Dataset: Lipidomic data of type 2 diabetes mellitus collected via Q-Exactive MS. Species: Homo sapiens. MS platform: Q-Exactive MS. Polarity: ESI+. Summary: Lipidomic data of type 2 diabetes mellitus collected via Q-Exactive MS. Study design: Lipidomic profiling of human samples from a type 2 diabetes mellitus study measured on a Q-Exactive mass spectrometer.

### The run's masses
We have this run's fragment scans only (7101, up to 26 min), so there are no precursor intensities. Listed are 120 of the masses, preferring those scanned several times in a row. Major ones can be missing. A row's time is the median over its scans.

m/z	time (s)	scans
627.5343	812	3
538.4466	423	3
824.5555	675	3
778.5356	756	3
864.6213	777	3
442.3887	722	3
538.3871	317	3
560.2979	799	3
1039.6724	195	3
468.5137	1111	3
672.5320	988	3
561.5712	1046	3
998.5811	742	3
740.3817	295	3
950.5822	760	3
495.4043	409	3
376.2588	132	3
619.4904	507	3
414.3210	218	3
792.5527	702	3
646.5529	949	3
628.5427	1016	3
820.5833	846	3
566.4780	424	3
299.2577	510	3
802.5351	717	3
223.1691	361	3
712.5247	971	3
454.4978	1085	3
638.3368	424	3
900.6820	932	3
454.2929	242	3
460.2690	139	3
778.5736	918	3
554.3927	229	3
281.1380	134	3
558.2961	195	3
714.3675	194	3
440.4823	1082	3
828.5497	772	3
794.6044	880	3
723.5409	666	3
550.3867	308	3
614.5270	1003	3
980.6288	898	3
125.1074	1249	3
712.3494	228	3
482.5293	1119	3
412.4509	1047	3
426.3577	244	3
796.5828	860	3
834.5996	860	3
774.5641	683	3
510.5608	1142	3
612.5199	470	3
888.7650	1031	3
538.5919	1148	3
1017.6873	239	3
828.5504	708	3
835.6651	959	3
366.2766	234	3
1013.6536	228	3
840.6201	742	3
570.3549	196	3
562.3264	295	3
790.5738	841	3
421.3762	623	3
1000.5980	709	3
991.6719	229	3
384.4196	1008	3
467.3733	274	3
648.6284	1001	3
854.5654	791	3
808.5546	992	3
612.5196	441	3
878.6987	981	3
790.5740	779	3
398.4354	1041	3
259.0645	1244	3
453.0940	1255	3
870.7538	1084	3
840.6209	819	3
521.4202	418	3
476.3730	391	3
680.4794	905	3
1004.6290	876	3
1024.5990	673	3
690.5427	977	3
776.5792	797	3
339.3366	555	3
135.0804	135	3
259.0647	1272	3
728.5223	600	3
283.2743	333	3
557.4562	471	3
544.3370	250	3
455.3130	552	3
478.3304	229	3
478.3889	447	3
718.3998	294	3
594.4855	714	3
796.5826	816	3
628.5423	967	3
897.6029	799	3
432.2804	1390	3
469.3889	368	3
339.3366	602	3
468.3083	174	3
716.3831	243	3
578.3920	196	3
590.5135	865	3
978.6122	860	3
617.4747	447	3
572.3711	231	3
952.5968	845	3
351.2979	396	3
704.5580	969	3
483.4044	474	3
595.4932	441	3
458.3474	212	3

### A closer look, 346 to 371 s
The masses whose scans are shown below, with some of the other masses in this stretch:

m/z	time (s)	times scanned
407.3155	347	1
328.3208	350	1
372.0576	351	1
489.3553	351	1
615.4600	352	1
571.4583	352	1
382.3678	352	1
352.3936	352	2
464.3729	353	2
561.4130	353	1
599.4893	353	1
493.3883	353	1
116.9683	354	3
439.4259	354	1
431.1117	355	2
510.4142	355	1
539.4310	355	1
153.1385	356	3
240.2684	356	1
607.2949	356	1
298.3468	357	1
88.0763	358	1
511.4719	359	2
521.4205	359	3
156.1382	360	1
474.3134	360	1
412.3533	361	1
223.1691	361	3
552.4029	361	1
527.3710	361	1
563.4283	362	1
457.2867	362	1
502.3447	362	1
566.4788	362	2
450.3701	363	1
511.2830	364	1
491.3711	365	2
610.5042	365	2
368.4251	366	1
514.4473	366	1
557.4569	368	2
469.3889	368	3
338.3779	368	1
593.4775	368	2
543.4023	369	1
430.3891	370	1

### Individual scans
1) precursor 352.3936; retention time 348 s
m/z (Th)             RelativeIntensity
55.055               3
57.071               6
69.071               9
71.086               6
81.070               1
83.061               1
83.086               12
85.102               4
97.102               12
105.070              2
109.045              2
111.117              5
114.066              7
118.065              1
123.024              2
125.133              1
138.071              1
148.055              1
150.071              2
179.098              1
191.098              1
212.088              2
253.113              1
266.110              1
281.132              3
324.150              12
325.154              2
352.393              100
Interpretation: Ion formula probably C24H50N+. (p = 0.61).
Peaks: 55.055 = C4H7+; 57.071 = C4H9+; 69.071 = C5H9+; 71.086 = C5H11+; 81.070 = C6H9+; 83.086 = C6H11+; 85.102 = C6H13+; 97.102 = C7H13+; 111.117 = C8H15+; 125.133 = C9H17+; 352.393 = C24H50N+ precursor

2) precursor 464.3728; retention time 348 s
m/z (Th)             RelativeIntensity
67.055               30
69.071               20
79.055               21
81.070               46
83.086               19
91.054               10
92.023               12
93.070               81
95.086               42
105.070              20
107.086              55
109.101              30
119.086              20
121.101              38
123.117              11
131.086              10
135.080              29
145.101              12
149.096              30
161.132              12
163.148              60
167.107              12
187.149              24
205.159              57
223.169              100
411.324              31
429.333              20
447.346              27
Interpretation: Ion formula probably C28H50NO4+. (p = 0.50).
Peaks: 67.055 = C5H7+; 69.071 = C5H9+; 79.055 = C6H7+; 81.070 = C6H9+; 83.086 = C6H11+; 91.054 = C7H7+; 93.070 = C7H9+; 95.086 = C7H11+; 105.070 = C8H9+; 107.086 = C8H11+; 109.101 = C8H13+; 119.086 = C9H11+; 121.101 = C9H13+; 123.117 = C9H15+; 131.086 = C10H11+; 135.080 = C9H11O+; 145.101 = C11H13+; 149.096 = C10H13O+; 163.148 = C12H19+; 167.107 = C10H15O2+; 187.149 = C14H19+; 205.159 = C14H21O+

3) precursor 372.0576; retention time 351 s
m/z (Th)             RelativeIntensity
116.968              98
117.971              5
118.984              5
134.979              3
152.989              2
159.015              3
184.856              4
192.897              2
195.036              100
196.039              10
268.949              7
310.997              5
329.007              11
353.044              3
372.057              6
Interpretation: Not annotated.

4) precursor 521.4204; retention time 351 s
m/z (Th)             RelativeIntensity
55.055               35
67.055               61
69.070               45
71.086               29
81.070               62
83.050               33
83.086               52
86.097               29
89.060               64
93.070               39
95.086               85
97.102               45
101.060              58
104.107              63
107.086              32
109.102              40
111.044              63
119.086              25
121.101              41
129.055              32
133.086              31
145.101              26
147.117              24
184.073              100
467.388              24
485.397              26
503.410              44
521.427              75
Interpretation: Precursor loses H2O to 503.410. Fragments with one fitting formula: 147.117 C11H15+, 145.101 C11H13+, 133.086 C6H13O3+, 129.055 C6H9O3+, 119.086 C9H11+, 111.044 C6H7O2+, 109.102 C8H13+, 107.086 C8H11+, 104.107 C5H14NO+, 101.060 C5H9O2+, 97.102 C7H13+, 95.086 C7H11+, 93.070 C7H9+, 89.060 C4H9O2+, 86.097 C5H12N+, 83.086 C6H11+, 83.050 C5H7O+, 81.070 C6H9+, 71.086 C5H11+, 69.070 C5H9+, 67.055 C5H7+. Possible markers: 133.086 (polyethylene glycol unit), 104.107 (choline), 89.060 (polyethylene glycol unit).

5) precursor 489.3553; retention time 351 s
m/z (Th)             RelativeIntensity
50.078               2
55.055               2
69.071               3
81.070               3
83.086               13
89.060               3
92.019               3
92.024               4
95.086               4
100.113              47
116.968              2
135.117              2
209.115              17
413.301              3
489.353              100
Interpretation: Fragments with one fitting formula: 100.113 C6H14N+, 95.086 C7H11+, 92.024 C4H2N3+, 89.060 C4H9O2+, 83.086 C6H11+, 81.070 C6H9+, 69.071 C5H9+.

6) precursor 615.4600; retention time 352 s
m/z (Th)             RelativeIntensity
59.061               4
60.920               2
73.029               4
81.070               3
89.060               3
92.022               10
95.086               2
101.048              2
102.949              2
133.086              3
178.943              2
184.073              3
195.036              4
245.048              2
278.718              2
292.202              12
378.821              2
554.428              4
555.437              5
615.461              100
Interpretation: Ion formula probably C36H64NaO6+.

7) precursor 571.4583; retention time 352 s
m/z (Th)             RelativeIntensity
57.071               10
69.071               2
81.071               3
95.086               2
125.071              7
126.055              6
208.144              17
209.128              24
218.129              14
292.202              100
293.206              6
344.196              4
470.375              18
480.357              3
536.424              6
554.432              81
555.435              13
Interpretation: Ion formula probably C34H59N4O3+. (p = 0.57).
Peaks: 57.071 = C4H9+; 125.071 = C6H9N2O+; 126.055 = C6H8NO2+; 208.144 = C11H18N3O+; 209.128 = C11H17N2O2+; 218.129 = C12H16N3O+; 292.202 = C16H26N3O2+; 470.375 = C29H48N3O2+ (C5H11NO lost); 536.424 = C34H54N3O2+ (H2O + NH3 lost); 554.432 = C34H56N3O3+ (NH3 lost)

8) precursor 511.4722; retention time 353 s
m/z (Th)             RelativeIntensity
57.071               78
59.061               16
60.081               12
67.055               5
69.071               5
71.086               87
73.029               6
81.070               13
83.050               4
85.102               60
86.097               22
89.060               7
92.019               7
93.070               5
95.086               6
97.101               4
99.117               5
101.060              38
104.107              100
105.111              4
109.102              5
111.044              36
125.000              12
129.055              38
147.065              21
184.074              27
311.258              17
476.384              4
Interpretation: Fragments with one fitting formula: 129.055 C6H9O3+, 111.044 C6H7O2+, 104.107 C5H14NO+, 101.060 C5H9O2+, 95.086 C7H11+, 89.060 C4H9O2+, 86.097 C5H12N+, 85.102 C6H13+, 81.070 C6H9+, 73.029 C3H5O2+, 71.086 C5H11+, 69.071 C5H9+, 60.081 C3H10N+. Possible markers: 104.107 (choline).

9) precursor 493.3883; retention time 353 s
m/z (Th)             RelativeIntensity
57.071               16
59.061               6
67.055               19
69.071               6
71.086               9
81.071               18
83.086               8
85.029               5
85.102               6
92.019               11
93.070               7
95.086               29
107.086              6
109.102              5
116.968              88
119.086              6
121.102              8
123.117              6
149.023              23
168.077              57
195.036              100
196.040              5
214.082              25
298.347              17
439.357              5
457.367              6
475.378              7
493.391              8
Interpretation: Ion C30H53O5+, likely [M+H]+ of C30H52O5; structure open.

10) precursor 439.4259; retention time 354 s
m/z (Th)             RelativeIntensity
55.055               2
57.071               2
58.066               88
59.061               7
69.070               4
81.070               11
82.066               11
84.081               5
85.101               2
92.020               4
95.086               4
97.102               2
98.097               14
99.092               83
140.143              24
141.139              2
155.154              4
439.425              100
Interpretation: Ion formula probably C27H55N2O2+. (p = 0.67).
Peaks: 58.066 = C3H8N+; 59.061 = C2H7N2+; 69.070 = C5H9+; 81.070 = C6H9+; 82.066 = C5H8N+; 84.081 = C5H10N+; 95.086 = C7H11+; 98.097 = C6H12N+; 99.092 = C5H11N2+; 140.143 = C9H18N+; 155.154 = C9H19N2+; 439.425 = C27H55N2O2+ precursor

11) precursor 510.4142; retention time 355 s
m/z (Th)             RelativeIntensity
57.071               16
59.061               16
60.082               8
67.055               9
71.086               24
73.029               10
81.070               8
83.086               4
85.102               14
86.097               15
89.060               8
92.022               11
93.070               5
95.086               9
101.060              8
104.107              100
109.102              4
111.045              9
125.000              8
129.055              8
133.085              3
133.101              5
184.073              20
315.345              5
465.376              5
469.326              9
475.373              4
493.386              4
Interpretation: Appears at about the same time as scan 9, and together they fit one molecule, C30H52O5, as [M+H]+ there and [M+NH4]+ here. That would make the ion C30H56NO5+.
Peaks: 57.071 = C4H9+; 67.055 = C5H7+; 71.086 = C5H11+; 73.029 = C3H5O2+; 81.070 = C6H9+; 85.102 = C6H13+; 93.070 = C7H9+; 95.086 = C7H11+; 101.060 = C5H9O2+; 111.045 = C6H7O2+; 129.055 = C6H9O3+; 133.101 = C10H13+

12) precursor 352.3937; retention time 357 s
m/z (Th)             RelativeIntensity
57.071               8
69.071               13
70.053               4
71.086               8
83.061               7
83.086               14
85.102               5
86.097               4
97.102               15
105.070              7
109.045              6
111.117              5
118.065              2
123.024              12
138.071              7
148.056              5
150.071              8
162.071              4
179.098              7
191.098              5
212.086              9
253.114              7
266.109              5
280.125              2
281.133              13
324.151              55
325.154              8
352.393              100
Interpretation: Ion formula probably C24H50N+.

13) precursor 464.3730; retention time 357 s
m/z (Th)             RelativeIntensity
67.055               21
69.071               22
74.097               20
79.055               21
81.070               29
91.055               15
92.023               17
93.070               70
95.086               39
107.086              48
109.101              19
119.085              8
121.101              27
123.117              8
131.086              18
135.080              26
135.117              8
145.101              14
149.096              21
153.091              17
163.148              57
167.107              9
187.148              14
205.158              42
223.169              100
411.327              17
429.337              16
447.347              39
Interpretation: Ion formula probably C28H50NO4+. (p = 0.50).
Peaks: 67.055 = C5H7+; 69.071 = C5H9+; 74.097 = C4H12N+; 79.055 = C6H7+; 81.070 = C6H9+; 91.055 = C7H7+; 93.070 = C7H9+; 95.086 = C7H11+; 107.086 = C8H11+; 109.101 = C8H13+; 119.085 = C9H11+; 121.101 = C9H13+; 123.117 = C9H15+; 131.086 = C10H11+; 135.080 = C9H11O+; 135.117 = C10H15+; 145.101 = C11H13+; 149.096 = C10H13O+; 153.091 = C9H13O2+; 163.148 = C12H19+; 167.107 = C10H15O2+; 187.148 = C14H19+; 205.158 = C14H21O+; 223.169 = C14H23O2+; 411.327 = C28H43O2+ (2 H2O + NH3 lost); 429.337 = C28H45O3+ (H2O + NH3 lost); 447.347 = C28H47O4+ (NH3 lost)

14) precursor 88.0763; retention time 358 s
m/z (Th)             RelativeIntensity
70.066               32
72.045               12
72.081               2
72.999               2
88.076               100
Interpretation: Ion C4H10NO+, likely [M+H]+ of C4H9NO; structure open. (p = 0.83).
Peaks: 70.066 = C4H8N+ (H2O lost); 72.045 = C3H6NO+ (CH4 lost); 88.076 = C4H10NO+ precursor

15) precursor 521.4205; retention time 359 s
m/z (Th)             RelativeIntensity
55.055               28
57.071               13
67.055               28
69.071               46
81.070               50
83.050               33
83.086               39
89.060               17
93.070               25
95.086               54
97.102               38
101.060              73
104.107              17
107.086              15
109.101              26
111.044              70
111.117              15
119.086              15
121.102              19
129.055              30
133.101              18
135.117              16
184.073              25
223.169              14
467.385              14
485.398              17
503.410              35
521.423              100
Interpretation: Precursor loses H2O to 503.410. Fragments with one fitting formula: 135.117 C10H15+, 133.101 C10H13+, 129.055 C6H9O3+, 121.102 C9H13+, 119.086 C9H11+, 111.117 C8H15+, 111.044 C6H7O2+, 109.101 C8H13+, 107.086 C8H11+, 104.107 C5H14NO+, 101.060 C5H9O2+, 97.102 C7H13+, 95.086 C7H11+, 93.070 C7H9+, 89.060 C4H9O2+, 83.086 C6H11+, 83.050 C5H7O+, 81.070 C6H9+, 69.071 C5H9+, 67.055 C5H7+. Possible markers: 104.107 (choline), 89.060 (polyethylene glycol unit).

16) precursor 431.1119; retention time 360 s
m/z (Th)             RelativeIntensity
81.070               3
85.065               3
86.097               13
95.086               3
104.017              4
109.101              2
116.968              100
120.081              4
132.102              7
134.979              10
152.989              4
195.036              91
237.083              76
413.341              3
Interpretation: Fragments with one fitting formula: 132.102 C6H14NO2+, 86.097 C5H12N+.

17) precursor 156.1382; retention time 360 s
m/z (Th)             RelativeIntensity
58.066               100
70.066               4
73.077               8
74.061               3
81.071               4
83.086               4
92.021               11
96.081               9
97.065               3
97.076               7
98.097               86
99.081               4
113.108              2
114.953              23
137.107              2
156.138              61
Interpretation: Tentatively Triacetonamine, CC1(C)CC(=O)CC(C)(C)N1 (C9H17NO, [M+H]+). (p = 0.66).
Peaks: 58.066 = C3H8N+ (C6H10O lost); 70.066 = C4H8N+ (C5H10O lost); 96.081 = C6H10N+ (C3H8O lost); 98.097 = C6H12N+ (C3H6O lost); 99.081 = C6H11O+ (C3H7N lost); 156.138 = C9H18NO+ precursor
Candidates for C9H17NO [M+H]+, with the chance of each: Triacetonamine, CC1(C)CC(=O)CC(C)(C)N1: 0.66; something else: 0.34

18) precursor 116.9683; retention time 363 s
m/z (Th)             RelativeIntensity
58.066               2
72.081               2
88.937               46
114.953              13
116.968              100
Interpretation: Likely inorganic or metal-containing ion. (p = 0.80)

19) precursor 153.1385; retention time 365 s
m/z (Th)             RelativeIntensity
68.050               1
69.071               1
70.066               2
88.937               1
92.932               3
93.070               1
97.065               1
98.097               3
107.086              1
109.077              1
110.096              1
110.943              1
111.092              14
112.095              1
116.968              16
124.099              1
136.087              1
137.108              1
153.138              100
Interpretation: Composition C9H17N2+; not identified further. (p = 0.99).
Peaks: 68.050 = C4H6N+ (C5H11N lost); 70.066 = C4H8N+ (C5H9N lost); 93.070 = C7H9+ (C2H8N2 lost); 98.097 = C6H12N+ (C3H5N lost); 107.086 = C8H11+ (CH6N2 lost); 109.077 = C6H9N2+ (C3H8 lost); 110.096 = C7H12N+ (C2H5N lost); 111.092 = C6H11N2+ (C3H6 lost); 137.108 = C8H13N2+ (CH4 lost); 153.138 = C9H17N2+ precursor

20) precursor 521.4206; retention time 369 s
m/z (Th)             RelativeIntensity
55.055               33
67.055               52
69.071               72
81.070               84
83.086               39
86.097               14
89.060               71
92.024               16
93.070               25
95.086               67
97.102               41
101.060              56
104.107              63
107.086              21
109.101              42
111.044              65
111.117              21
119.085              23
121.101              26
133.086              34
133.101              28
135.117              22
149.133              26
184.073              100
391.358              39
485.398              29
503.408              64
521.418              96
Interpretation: Fragments with one fitting formula: 149.133 C11H17+, 135.117 C10H15+, 133.086 C6H13O3+, 121.101 C9H13+, 119.085 C9H11+, 111.117 C8H15+, 111.044 C6H7O2+, 109.101 C8H13+, 107.086 C8H11+, 104.107 C5H14NO+, 101.060 C5H9O2+, 97.102 C7H13+, 95.086 C7H11+, 93.070 C7H9+, 89.060 C4H9O2+, 86.097 C5H12N+, 83.086 C6H11+, 81.070 C6H9+, 69.071 C5H9+, 67.055 C5H7+. Possible markers: 133.086 (polyethylene glycol unit), 104.107 (choline), 89.060 (polyethylene glycol unit).

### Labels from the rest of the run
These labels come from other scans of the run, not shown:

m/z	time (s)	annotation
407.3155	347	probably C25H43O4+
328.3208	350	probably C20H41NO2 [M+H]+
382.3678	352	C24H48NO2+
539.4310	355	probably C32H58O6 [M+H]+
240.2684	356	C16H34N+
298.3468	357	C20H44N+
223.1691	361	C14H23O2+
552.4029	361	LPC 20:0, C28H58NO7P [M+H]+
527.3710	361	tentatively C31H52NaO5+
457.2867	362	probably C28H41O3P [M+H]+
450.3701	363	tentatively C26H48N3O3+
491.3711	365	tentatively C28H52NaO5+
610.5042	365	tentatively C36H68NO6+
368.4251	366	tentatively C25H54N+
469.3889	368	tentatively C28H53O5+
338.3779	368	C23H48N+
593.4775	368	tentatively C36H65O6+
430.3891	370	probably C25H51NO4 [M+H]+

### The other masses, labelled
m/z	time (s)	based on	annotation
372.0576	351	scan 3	no label
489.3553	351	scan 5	no label
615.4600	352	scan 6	tentatively C36H64NaO6+
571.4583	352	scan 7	tentatively C34H59N4O3+
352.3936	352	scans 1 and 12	tentatively C24H50N+
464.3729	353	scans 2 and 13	tentatively C28H50NO4+
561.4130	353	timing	probably [M+Na]+ of the molecule that gives 539.4310 (C32H58O6)
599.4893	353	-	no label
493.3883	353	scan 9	probably C30H52O5 [M+H]+
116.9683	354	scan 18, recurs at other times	probably an inorganic or metal-containing ion (perhaps background, or a peak's tail)
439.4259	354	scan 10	tentatively C27H55N2O2+
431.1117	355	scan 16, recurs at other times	no label (perhaps background, or a peak's tail)
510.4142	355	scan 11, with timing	probably [M+NH4]+ of the molecule that gives 493.3883 (C30H52O5)
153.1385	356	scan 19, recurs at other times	C9H17N2+ (perhaps background, or a peak's tail)
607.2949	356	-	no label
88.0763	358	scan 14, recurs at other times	probably C4H9NO [M+H]+ (perhaps background, or a peak's tail)
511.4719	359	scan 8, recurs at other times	no label (perhaps background, or a peak's tail)
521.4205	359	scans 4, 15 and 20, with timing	probably [M+H-H2O]+ of the molecule that gives 539.4310 (C32H58O6)
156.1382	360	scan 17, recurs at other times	tentatively Triacetonamine, C9H17NO [M+H]+, usually a lab contaminant (perhaps background, or a peak's tail)
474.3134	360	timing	probably [M+NH4]+ of the molecule that gives 457.2867 (C28H41O3P)
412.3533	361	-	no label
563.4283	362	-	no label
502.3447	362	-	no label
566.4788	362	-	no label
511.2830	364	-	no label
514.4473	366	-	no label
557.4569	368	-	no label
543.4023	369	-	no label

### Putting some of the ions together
- At 353 s, 2 masses probably come from one molecule, C30H52O5: 493.3883 [M+H]+ and 510.4142 [M+NH4]+.
- At 355 s, 3 masses probably come from one molecule, C32H58O6: 539.4310 [M+H]+, 561.4130 [M+Na]+ and 521.4205 [M+H-H2O]+.
- At 362 s, 2 masses probably come from one molecule, C28H41O3P: 457.2867 [M+H]+ and 474.3134 [M+NH4]+.